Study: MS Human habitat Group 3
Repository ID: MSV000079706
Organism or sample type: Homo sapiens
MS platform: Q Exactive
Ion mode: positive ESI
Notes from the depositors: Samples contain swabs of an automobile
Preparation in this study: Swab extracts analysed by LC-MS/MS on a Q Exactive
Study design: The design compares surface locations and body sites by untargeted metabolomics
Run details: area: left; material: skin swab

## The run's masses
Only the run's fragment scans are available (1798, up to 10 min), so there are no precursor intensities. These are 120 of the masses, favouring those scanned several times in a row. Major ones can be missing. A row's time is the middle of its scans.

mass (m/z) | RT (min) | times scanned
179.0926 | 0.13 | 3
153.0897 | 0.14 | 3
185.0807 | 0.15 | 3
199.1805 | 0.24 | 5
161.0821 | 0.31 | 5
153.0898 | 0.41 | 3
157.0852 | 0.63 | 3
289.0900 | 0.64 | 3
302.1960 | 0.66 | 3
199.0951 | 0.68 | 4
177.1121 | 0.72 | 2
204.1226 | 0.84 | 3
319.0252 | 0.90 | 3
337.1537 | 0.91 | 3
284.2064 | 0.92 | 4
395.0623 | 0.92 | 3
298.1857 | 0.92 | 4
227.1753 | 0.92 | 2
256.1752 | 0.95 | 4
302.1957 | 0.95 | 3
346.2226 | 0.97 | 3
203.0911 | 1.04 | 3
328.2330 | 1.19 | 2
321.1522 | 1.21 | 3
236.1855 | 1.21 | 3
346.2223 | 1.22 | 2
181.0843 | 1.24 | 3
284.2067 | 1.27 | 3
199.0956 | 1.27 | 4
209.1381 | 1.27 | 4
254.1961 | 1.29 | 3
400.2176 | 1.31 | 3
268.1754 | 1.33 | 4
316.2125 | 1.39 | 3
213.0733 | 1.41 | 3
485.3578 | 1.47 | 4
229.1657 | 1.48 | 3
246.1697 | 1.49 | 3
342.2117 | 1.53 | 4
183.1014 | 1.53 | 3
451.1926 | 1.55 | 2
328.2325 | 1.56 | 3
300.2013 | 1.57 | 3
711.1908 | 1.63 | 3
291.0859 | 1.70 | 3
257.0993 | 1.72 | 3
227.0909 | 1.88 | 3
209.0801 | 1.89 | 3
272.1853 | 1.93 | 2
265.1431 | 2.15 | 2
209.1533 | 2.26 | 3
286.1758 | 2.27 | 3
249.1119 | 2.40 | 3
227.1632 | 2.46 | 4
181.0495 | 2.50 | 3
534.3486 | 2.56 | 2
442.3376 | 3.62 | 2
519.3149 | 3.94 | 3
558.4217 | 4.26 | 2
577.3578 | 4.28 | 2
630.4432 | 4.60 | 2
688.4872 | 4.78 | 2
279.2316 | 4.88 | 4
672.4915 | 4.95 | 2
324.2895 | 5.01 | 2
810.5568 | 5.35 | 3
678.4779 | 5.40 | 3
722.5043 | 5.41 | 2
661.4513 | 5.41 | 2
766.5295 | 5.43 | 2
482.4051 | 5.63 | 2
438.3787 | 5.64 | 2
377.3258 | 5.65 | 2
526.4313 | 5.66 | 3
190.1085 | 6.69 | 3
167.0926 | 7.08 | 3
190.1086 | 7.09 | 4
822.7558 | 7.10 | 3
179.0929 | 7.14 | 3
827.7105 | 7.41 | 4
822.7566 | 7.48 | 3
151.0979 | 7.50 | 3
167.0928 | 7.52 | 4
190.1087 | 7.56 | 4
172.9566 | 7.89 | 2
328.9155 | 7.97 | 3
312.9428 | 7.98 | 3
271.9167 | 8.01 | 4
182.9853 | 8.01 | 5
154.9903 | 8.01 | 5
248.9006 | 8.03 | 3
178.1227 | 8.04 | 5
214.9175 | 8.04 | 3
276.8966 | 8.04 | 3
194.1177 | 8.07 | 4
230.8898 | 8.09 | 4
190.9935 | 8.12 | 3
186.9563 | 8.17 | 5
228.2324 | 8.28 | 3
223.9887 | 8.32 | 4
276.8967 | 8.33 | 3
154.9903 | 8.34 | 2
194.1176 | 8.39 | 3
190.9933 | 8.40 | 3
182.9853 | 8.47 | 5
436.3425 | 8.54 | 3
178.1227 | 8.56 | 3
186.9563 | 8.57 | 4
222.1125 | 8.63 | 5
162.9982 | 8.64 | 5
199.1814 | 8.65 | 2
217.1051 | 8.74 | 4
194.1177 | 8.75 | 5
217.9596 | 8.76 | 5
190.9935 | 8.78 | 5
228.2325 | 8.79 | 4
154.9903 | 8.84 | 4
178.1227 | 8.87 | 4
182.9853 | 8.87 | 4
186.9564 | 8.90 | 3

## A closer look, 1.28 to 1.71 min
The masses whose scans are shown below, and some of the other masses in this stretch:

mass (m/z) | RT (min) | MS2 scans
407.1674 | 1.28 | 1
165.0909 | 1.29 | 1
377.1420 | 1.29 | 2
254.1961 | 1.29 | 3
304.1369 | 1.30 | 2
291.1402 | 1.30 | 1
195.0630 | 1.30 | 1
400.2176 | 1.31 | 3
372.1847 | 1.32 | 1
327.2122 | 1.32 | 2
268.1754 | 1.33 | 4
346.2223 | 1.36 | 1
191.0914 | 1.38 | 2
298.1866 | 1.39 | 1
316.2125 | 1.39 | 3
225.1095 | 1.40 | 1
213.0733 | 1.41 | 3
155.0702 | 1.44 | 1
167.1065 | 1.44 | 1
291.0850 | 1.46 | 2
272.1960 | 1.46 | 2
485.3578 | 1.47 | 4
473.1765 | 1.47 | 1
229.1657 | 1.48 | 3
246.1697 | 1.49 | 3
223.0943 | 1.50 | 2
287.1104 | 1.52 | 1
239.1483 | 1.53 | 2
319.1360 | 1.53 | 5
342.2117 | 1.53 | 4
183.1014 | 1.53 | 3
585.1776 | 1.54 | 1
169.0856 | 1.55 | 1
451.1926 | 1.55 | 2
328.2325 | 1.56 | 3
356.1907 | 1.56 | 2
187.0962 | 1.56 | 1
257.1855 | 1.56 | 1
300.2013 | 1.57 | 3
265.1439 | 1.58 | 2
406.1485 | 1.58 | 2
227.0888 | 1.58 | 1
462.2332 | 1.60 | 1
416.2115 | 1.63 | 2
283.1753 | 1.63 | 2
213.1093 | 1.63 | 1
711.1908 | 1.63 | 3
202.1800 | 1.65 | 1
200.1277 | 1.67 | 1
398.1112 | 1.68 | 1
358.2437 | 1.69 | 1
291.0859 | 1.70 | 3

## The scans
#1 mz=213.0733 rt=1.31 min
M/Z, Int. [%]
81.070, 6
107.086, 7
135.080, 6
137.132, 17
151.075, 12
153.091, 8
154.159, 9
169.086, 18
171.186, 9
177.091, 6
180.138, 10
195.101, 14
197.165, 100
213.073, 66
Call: Tentative composition C8H14NaO5+. This ion alone may not settle the call. Some main peaks are unassigned, so the spectrum may be mixed.

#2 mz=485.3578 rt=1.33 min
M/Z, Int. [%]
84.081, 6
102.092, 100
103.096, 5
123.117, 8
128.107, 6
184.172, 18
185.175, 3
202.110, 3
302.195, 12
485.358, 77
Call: [M+H]+ of C26H48N2O6, probably CC1(C)CC(OC(=O)CCC(=O)OC2CC(C)(C)N(CCO)C(C)(C)C2)CC(C)(C)N1CCO. Likely class: Piperidines.
Possible structures for C26H48N2O6 [M+H]+ (probability):
  CC1(C)CC(OC(=O)CCC(=O)OC2CC(C)(C)N(CCO)C(C)(C)C2)CC(C)(C)N1CCO, p=72%
  CCON1C(C)(C)CC(OC(=O)CCC(=O)OC2CC(C)(C)N(OCC)C(C)(C)C2)CC1(C)C, p=4%
  other, p=24%
Assigned peaks:
  84.081 C5H10N+ tetrahydropyridinium (piperidine type)
  102.092 C5H12NO+
  123.117 C9H15+
  128.107 C7H14NO+
  485.358 precursor

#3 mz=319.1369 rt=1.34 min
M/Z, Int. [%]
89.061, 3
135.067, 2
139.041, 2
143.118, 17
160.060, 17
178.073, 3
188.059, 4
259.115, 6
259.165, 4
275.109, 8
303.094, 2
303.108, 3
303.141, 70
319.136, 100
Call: The ion is C12H24NaO8+. A better scan would help confirm this.

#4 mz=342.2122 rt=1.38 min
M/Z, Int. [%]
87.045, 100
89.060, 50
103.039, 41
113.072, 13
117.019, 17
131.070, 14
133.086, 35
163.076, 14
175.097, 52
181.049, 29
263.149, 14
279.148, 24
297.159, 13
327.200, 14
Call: Ion C14H32NO8+, likely [M+NH4]+ of C14H28O8; structure open.
Assigned peaks:
  87.045 C4H7O2+
  89.060 C4H9O2+
  103.039 C4H7O3+
  117.019 C4H5O4+
  131.070 C6H11O3+
  163.076 C10H11O2+
  175.097 C8H15O4+
  181.049 C9H9O4+
  263.149 C12H23O6+

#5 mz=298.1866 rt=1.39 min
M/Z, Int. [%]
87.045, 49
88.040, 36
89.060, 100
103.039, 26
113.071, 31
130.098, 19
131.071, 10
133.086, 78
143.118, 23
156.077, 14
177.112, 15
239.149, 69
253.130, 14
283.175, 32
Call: Tentative composition C12H28NO7+. A better scan would help confirm this.
Assigned peaks:
  87.045 C4H7O2+
  89.060 C4H9O2+
  103.039 C4H7O3+
  131.071 C6H11O3+
  239.149 C10H23O6+ (C2H5NO lost)

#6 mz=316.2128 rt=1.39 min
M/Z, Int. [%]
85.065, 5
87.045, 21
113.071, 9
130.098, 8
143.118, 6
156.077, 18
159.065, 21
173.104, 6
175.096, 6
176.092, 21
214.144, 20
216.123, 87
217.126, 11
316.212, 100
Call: Tentatively COC(=O)CCC(=O)OCCN1C(C)(C)CC(O)CC1(C)C (C16H29NO5, [M+H]+).
Possible structures for C16H29NO5 [M+H]+ (probability):
  COC(=O)CCC(=O)OCCN1C(C)(C)CC(O)CC1(C)C, p=61%
  other, p=39%
Assigned peaks:
  85.065 C5H9O+
  87.045 C4H7O2+
  159.065 C7H11O4+
  175.096 C8H15O4+
  176.092 C7H14NO4+
  214.144 C11H20NO3+
  216.123 C10H18NO4+
  316.212 precursor

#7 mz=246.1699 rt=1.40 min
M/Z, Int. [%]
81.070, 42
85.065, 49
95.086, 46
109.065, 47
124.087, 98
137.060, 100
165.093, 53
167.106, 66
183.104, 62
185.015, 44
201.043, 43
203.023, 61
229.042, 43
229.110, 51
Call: Tentative composition C12H24NO4+.

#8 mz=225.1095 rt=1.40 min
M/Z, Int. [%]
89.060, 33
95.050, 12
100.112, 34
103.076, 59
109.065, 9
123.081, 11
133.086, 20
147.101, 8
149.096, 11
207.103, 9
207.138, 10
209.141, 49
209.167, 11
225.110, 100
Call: Ion C10H18NaO4+, likely [M+Na]+ of C10H18O4; structure open.
Assigned peaks:
  89.060 C4H9O2+
  95.050 C6H7O+
  103.076 C5H11O2+
  109.065 C7H9O+
  123.081 C8H11O+
  147.101 C7H15O3+ (C3H3NaO lost)
  149.096 C10H13O+
  225.110 precursor

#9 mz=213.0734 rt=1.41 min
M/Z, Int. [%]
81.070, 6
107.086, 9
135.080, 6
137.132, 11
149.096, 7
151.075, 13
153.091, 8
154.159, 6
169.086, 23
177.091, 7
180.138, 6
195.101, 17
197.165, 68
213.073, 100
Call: Tentative composition C8H14NaO5+. This ion alone may not settle the call.

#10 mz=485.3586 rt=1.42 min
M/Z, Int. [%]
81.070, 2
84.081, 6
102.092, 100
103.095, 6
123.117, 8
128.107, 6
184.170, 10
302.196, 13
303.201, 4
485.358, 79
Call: [M+H]+ of C26H48N2O6, probably CC1(C)CC(OC(=O)CCC(=O)OC2CC(C)(C)N(CCO)C(C)(C)C2)CC(C)(C)N1CCO. Likely class: Piperidines.
Possible structures for C26H48N2O6 [M+H]+ (probability):
  CC1(C)CC(OC(=O)CCC(=O)OC2CC(C)(C)N(CCO)C(C)(C)C2)CC(C)(C)N1CCO, p=72%
  CCON1C(C)(C)CC(OC(=O)CCC(=O)OC2CC(C)(C)N(OCC)C(C)(C)C2)CC1(C)C, p=4%
  other, p=24%
Assigned peaks:
  84.081 C5H10N+ tetrahydropyridinium (piperidine type)
  102.092 C5H12NO+
  123.117 C9H15+
  128.107 C7H14NO+
  184.170 C11H22NO+ (*C1CC(C)(C)N(CCO)C(C)(C)C1)
  302.196 C15H28NO5+ (*OC(=O)CCC(=O)OC1CC(C)(C)N(CCO)C(C)(C)C1)
  485.358 precursor

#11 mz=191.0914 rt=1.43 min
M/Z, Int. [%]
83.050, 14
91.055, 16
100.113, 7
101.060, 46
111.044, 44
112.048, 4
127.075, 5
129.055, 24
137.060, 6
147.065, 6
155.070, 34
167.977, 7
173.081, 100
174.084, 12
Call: Tentatively 6-(2-hydroxyethoxy)-6-oxohexanoic acid, O=C(O)CCCCC(=O)OCCO (C8H14O5, [M+H]+).
Possible structures for C8H14O5 [M+H]+ (probability):
  6-(2-hydroxyethoxy)-6-oxohexanoic acid, O=C(O)CCCCC(=O)OCCO, p=52%
  5-(2-hydroxy-1,3-dioxolan-2-yl)pentanoic acid, O=C(O)CCCCC1(O)OCCO1, p=3%
  other, p=45%
Assigned peaks:
  83.050 C5H7O+
  91.055 C7H7+
  101.060 C5H9O2+ (C3H6O3 lost)
  111.044 C6H7O2+
  127.075 C7H11O2+ (CH2O2 + H2O lost)
  129.055 C6H9O3+ (C2H6O2 lost)
  137.060 C8H9O2+ (3 H2O lost)
  147.065 C6H11O4+ (C2H4O lost)
  155.070 C8H11O3+ (2 H2O lost)
  173.081 C8H13O4+ (H2O lost)

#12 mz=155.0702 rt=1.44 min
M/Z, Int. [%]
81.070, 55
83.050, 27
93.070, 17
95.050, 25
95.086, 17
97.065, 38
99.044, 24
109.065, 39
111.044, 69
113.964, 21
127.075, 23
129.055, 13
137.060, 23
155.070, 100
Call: Comes out with scan 11, and together they fit one molecule, C8H14O5, as [M+H]+ there and [M+H-2H2O]+ here. That would make the ion C8H11O3+.
Assigned peaks:
  81.070 C6H9+ (C2H2O3 lost)
  83.050 C5H7O+ (C3H4O2 lost)
  93.070 C7H9+ (CH2O3 lost)
  95.050 C6H7O+ (C2H4O2 lost)
  97.065 C6H9O+ (C2H2O2 lost)
  99.044 C5H7O2+ (C3H4O lost)
  109.065 C7H9O+ (CH2O2 lost)
  111.044 C6H7O2+ (C2H4O lost)
  127.075 C7H11O2+ (CO lost)
  129.055 C6H9O3+ (C2H2 lost)
  137.060 C8H9O2+ (H2O lost)
  155.070 precursor

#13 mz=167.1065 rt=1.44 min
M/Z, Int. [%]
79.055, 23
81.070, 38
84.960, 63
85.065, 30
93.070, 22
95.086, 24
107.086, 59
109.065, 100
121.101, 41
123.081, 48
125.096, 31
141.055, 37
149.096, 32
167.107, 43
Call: Ion C10H15O2+, likely [M+H]+ of C10H14O2; structure open.
Assigned peaks:
  79.055 C6H7+ (C4H8O2 lost)
  81.070 C6H9+ (C4H6O2 lost)
  85.065 C5H9O+ (C5H6O lost)
  93.070 C7H9+ (C3H6O2 lost)
  95.086 C7H11+ (C3H4O2 lost)
  107.086 C8H11+ (C2H4O2 lost)
  109.065 C7H9O+ (C3H6O lost)
  121.101 C9H13+ (CH2O2 lost)
  123.081 C8H11O+ (C2H4O lost)
  125.096 C8H13O+ (C2H2O lost)
  149.096 C10H13O+ (H2O lost)
  167.107 precursor

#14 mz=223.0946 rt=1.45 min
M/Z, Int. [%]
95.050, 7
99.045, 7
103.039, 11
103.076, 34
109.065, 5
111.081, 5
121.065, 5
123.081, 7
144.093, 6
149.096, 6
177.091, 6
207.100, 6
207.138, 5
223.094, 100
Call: By mass alone: 149.096 C10H13O+, 123.081 C8H11O+, 111.081 C7H11O+, 109.065 C7H9O+, 103.076 C5H11O2+, 103.039 C4H7O3+, 99.045 C5H7O2+, 95.050 C6H7O+. Formula: undetermined. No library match.

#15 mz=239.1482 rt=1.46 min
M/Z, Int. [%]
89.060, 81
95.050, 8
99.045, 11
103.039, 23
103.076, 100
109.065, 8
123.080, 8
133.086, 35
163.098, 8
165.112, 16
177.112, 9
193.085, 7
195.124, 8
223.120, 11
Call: Ion C10H23O6+, likely [M+H]+ of C10H22O6; structure open.
Assigned peaks:
  89.060 C4H9O2+
  95.050 C6H7O+
  99.045 C5H7O2+
  103.039 C4H7O3+
  103.076 C5H11O2+
  109.065 C7H9O+
  123.080 C8H11O+
  165.112 C7H17O4+ (C3H6O2 lost)
  195.124 C8H19O5+ (C2H4O lost)

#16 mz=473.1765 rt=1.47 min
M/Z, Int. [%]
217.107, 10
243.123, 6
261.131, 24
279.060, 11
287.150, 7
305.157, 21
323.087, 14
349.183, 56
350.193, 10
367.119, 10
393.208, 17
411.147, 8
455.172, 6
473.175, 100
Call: Ion C16H35NaO12P+, likely [M+Na]+ of C16H35O12P; structure open.
Possible structures for C16H35O12P [M+Na]+ (probability):
  O=P(O)(O)OCCOCCOCCOCCOCCOCCOCCOCCO (in silico), p=14%
  other, p=86%
Assigned peaks:
  217.107 C10H17O5+
  243.123 C12H19O5+
  261.131 C10H22NaO6+
  279.060 C8H17NaO7P+
  287.150 C14H23O6+
  305.157 C12H26NaO7+
  323.087 C10H21NaO8P+
  349.183 C14H30NaO8+
  473.175 precursor

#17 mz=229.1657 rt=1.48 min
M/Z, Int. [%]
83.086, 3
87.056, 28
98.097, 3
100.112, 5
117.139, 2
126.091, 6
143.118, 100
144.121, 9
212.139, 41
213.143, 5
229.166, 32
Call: The ion is C10H21N4O2+.
Assigned peaks:
  87.056 C3H7N2O+
  100.112 C6H14N+
  126.091 C7H12NO+
  143.118 C7H15N2O+ (C3H6N2O lost)
  212.139 C10H18N3O2+ (NH3 lost)
  229.166 precursor

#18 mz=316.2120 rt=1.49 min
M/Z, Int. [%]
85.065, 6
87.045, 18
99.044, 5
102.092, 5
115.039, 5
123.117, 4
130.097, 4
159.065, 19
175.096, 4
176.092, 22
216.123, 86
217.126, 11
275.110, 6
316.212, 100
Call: Tentatively COC(=O)CCC(=O)OCCN1C(C)(C)CC(O)CC1(C)C (C16H29NO5, [M+H]+).
Possible structures for C16H29NO5 [M+H]+ (probability):
  COC(=O)CCC(=O)OCCN1C(C)(C)CC(O)CC1(C)C, p=62%
  C=C(CC(=O)OC)OOCCN1C(C)(C)CC(O)CC1(C)C, p=6%
  COC(=O)CCC(=O)OCCN1C(C)(C)CCC(O)C1(C)C, p=3%
  other, p=29%
Assigned peaks:
  85.065 C5H9O+
  87.045 C4H7O2+
  99.044 C5H7O2+
  102.092 C5H12NO+
  115.039 C5H7O3+
  123.117 C9H15+
  159.065 C7H11O4+
  175.096 C8H15O4+
  176.092 C7H14NO4+
  216.123 C10H18NO4+
  316.212 precursor

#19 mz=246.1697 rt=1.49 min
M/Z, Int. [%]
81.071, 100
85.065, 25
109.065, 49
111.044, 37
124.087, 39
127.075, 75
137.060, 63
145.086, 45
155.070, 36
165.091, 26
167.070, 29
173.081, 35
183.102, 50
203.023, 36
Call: Ion C12H24NO4+, likely [M+NH4]+ of C12H20O4; structure open.

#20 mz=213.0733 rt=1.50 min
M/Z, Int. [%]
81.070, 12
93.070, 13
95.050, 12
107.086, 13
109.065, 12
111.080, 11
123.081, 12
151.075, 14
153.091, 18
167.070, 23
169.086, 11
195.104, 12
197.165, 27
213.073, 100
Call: Elutes with scan 11, and together they fit one molecule, C8H14O5, as [M+H]+ there and [M+Na]+ here. The ion is then C8H14NaO5+.

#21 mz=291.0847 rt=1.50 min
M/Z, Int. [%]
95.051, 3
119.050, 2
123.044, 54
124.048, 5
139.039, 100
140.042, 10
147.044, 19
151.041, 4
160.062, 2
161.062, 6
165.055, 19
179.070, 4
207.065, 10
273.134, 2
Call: Putatively epicatechin (C15H14O6, [M+H]+): Oc1cc(O)c2c(c1)OC(c1ccc(O)c(O)c1)C(O)C2 The spectrum does not separate it from 3`,4,4`,5,7-Pentahydroxyflavan (Oc1cc(O)c2c(c1)OC(c1ccc(O)c(O)c1)CC2O). Belongs to Phenylpropanoids and polyketides > Flavonoids.
Assigned peaks:
  123.044 C7H7O2+
  139.039 C7H7O3+
  147.044 C9H7O2+
  165.055 C9H9O3+
  179.070 C10H11O3+
  207.065 C11H11O4+ (C4H4O2 lost)

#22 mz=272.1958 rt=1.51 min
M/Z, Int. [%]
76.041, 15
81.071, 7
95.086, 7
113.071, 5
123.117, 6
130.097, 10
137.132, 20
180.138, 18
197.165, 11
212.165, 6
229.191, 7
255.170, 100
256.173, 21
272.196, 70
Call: Tentative composition C13H26N3O3+. A better scan would help confirm this.
Assigned peaks:
  95.086 C7H11+
  113.071 C5H9N2O+
  123.117 C9H15+
  130.097 C5H12N3O+
  137.132 C10H17+
  180.138 C11H18NO+ (C2H8N2O2 lost)
  197.165 C11H21N2O+ (C2H5NO2 lost)
  212.165 C12H22NO2+ (CH4N2O lost)
  229.191 C12H25N2O2+ (HNCO lost)
  255.170 C13H23N2O3+ (NH3 lost)
  272.196 precursor

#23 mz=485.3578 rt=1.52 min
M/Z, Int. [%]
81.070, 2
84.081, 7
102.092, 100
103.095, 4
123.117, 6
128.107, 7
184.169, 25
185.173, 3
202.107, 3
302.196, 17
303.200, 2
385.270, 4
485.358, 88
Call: [M+H]+ of C26H48N2O6, probably CC1(C)CC(OC(=O)CCC(=O)OC2CC(C)(C)N(CCO)C(C)(C)C2)CC(C)(C)N1CCO. Likely class: Piperidines.
Possible structures for C26H48N2O6 [M+H]+ (probability):
  CC1(C)CC(OC(=O)CCC(=O)OC2CC(C)(C)N(CCO)C(C)(C)C2)CC(C)(C)N1CCO, p=72%
  CCON1C(C)(C)CC(OC(=O)CCC(=O)OC2CC(C)(C)N(OCC)C(C)(C)C2)CC1(C)C, p=4%
  other, p=24%
Assigned peaks:
  84.081 C5H10N+ tetrahydropyridinium (piperidine type)
  102.092 C5H12NO+
  123.117 C9H15+
  128.107 C7H14NO+
  184.169 C11H22NO+ (*C1CC(C)(C)N(CCO)C(C)(C)C1)
  302.196 C15H28NO5+ (*OC(=O)CCC(=O)OC1CC(C)(C)N(CCO)C(C)(C)C1)
  485.358 precursor

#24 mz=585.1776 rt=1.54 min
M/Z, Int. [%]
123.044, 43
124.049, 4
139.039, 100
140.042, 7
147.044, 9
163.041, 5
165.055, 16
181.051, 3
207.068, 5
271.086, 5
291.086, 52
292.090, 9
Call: The ion is C26H33O15+. Likely class: Flavonoids.
Assigned peaks:
  123.044 C7H7O2+
  139.039 C7H7O3+
  147.044 C9H7O2+
  165.055 C9H9O3+

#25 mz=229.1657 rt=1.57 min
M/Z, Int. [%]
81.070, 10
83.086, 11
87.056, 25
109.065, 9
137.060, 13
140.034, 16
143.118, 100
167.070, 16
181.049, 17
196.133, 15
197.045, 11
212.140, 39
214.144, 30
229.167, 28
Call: Ion C10H21N4O2+, likely [M+H]+ of C10H20N4O2; structure open. A better scan would help confirm this.
Possible structures for C10H20N4O2 [M+H]+ (probability):
  NCCCCCCNC(=O)N1CCNC1=O (in silico), p=15%
  O=C1NCCCCCCNC(=O)NCCN1 (in silico), p=4%
  other, p=81%
Assigned peaks:
  81.070 C6H9+
  83.086 C6H11+
  87.056 C3H7N2O+
  109.065 C7H9O+
  143.118 C7H15N2O+ (C3H6N2O lost)
  196.133 C9H16N4O+•
  212.140 C10H18N3O2+ (NH3 lost)
  229.167 precursor

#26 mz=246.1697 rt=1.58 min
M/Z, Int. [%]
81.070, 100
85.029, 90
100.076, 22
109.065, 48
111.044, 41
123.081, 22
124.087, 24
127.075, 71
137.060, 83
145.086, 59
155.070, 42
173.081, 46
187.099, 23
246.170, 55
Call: Tentative composition C12H24NO4+.
Assigned peaks:
  81.070 C6H9+
  85.029 C4H5O2+
  109.065 C7H9O+
  111.044 C6H7O2+
  123.081 C8H11O+
  127.075 C7H11O2+
  145.086 C7H13O3+
  173.081 C8H13O4+ (C4H11N lost)
  246.170 precursor

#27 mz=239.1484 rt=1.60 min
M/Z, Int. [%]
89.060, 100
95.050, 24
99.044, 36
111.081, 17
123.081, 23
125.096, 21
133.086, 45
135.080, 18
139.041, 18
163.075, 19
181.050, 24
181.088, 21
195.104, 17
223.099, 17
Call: Tentative composition C10H23O6+. A better scan would help confirm this.
Possible structures for C10H22O6 [M+H]+ (probability):
  pentaethylene glycol, OCCOCCOCCOCCOCCO, p=29%
  other, p=71%
Assigned peaks:
  89.060 C4H9O2+
  95.050 C6H7O+
  99.044 C5H7O2+
  111.081 C7H11O+
  123.081 C8H11O+
  125.096 C8H13O+
  135.080 C9H11O+

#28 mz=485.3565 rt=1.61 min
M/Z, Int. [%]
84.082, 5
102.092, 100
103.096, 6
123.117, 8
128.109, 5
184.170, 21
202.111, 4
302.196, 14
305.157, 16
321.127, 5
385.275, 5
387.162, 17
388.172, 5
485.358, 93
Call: Tentatively CC1(C)CC(OC(=O)CCC(=O)OC2CC(C)(C)N(CCO)C(C)(C)C2)CC(C)(C)N1CCO (C26H48N2O6, [M+H]+).
Possible structures for C26H48N2O6 [M+H]+ (probability):
  CC1(C)CC(OC(=O)CCC(=O)OC2CC(C)(C)N(CCO)C(C)(C)C2)CC(C)(C)N1CCO, p=70%
  CCON1C(C)(C)CC(OC(=O)CCC(=O)OC2CC(C)(C)N(OCC)C(C)(C)C2)CC1(C)C, p=4%
  other, p=26%
Assigned peaks:
  102.092 C5H12NO+
  123.117 C9H15+
  184.170 C11H22NO+
  302.196 C15H28NO5+
  385.275 C25H37O3+
  485.358 precursor

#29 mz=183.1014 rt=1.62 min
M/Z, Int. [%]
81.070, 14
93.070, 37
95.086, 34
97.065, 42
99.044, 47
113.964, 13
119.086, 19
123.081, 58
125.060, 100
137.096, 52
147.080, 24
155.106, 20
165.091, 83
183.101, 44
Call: The ion is C10H15O3+.
Assigned peaks:
  81.070 C6H9+
  93.070 C7H9+ (C3H6O3 lost)
  95.086 C7H11+ (C3H4O3 lost)
  97.065 C6H9O+ (C4H6O2 lost)
  99.044 C5H7O2+ (C5H8O lost)
  119.086 C9H11+ (CH2O2 + H2O lost)
  123.081 C8H11O+ (C2H4O2 lost)
  125.060 C7H9O2+ (C3H6O lost)
  137.096 C9H13O+ (CH2O2 lost)
  147.080 C10H11O+ (2 H2O lost)
  155.106 C9H15O2+ (CO lost)
  165.091 C10H13O2+ (H2O lost)
  183.101 precursor

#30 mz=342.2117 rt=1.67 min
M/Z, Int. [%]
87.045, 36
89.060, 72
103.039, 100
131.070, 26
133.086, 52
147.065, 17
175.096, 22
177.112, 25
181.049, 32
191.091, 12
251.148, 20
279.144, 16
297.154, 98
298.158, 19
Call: [M+NH4]+ of C14H28O8; a weak lead is CCOC(=O)COCCOCCOCCOCCOCCO or something close to it.
Possible structures for C14H28O8 [M+NH4]+ (probability):
  CCOC(=O)COCCOCCOCCOCCOCCO, p=42%
  other, p=58%
Assigned peaks:
  87.045 C4H7O2+
  89.060 C4H9O2+
  103.039 C4H7O3+
  131.070 C6H11O3+
  147.065 C6H11O4+
  175.096 C8H15O4+
  181.049 C9H9O4+
  279.144 C12H23O7+
  297.154 C12H25O8+ (C2H7N lost)

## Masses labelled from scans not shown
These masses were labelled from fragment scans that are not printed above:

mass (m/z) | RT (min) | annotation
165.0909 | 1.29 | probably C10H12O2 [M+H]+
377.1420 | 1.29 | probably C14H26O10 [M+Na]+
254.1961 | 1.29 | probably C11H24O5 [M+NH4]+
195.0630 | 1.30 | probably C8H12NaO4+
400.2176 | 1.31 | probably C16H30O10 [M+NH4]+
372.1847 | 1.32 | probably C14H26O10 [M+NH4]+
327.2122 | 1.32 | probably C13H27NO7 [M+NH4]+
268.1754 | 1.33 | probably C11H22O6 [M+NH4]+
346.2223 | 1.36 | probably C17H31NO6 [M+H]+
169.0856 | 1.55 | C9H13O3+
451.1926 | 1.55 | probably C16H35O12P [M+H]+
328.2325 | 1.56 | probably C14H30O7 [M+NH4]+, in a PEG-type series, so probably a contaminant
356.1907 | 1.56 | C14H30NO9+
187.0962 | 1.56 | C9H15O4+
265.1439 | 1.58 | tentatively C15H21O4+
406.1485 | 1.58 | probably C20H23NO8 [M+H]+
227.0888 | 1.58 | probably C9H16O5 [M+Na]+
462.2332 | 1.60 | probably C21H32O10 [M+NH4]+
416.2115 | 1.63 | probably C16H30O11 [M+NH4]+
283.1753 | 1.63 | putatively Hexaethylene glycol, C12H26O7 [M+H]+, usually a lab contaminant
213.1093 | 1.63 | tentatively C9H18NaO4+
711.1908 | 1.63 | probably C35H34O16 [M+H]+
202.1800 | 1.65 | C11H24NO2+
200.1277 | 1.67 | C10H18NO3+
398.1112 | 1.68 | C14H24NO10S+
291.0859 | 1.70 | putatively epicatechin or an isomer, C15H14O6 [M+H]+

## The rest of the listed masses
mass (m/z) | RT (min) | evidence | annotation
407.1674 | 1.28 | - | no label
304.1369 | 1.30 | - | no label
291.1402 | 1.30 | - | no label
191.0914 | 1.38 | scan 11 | tentatively 6-(2-hydroxyethoxy)-6-oxohexanoic acid, C8H14O5 [M+H]+, usually a lab contaminant
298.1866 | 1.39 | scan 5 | tentatively C12H28NO7+
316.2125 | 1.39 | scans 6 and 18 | tentatively COC(=O)CCC(=O)OCCN1C(C)(C)CC(O)CC1(C)C, C16H29NO5 [M+H]+, usually a lab contaminant
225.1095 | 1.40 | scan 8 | probably C10H18O4 [M+Na]+
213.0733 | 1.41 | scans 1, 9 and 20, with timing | probably [M+Na]+ of the molecule that gives 191.0914 (tentatively 6-(2-hydroxyethoxy)-6-oxohexanoic acid), usually a lab contaminant
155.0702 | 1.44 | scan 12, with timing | probably [M+H-2H2O]+ of the molecule that gives 191.0914 (tentatively 6-(2-hydroxyethoxy)-6-oxohexanoic acid), usually a lab contaminant
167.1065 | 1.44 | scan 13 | probably C10H14O2 [M+H]+
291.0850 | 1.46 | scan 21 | putatively epicatechin or an isomer, C15H14O6 [M+H]+
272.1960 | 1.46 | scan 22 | tentatively C13H26N3O3+
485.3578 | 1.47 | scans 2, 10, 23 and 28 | likely CC1(C)CC(OC(=O)CCC(=O)OC2CC(C)(C)N(CCO)C(C)(C)C2)CC(C)(C)N1CCO, C26H48N2O6 [M+H]+, usually a lab contaminant
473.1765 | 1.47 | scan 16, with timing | probably [M+Na]+ of the molecule that gives 451.1926 (C16H35O12P)
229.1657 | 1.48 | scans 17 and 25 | probably C10H20N4O2 [M+H]+
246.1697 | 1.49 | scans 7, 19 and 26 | probably C12H20O4 [M+NH4]+
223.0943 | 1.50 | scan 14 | no label
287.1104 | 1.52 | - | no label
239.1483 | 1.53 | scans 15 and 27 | probably C10H22O6 [M+H]+, in a PEG-type series, so probably a contaminant
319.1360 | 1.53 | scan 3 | probably C12H24NaO8+
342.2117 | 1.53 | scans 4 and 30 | tentatively CCOC(=O)COCCOCCOCCOCCOCCO or an isomer, C14H28O8 [M+NH4]+, usually a lab contaminant
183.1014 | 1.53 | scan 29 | C10H15O3+
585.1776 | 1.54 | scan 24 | C26H33O15+
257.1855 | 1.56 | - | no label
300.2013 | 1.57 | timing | probably [M+NH4]+ of the molecule that gives 283.1753 (putatively Hexaethylene glycol), usually a lab contaminant
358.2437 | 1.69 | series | probably an ethoxylated polymer, one of a series with steps of C2H4O

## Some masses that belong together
- At 1.38 min, 3 masses probably come from one molecule, tentatively 6-(2-hydroxyethoxy)-6-oxohexanoic acid (C8H14O5), usually a lab contaminant: 191.0914 [M+H]+, 213.0733 [M+Na]+ and 155.0702 [M+H-2H2O]+.
- At 1.55 min, 2 masses probably come from one molecule, C16H35O12P: 451.1926 [M+H]+ and 473.1765 [M+Na]+.
- At 1.63 min, 2 masses probably come from one molecule, putatively Hexaethylene glycol (C12H26O7), usually a lab contaminant: 283.1753 [M+H]+ and 300.2013 [M+NH4]+.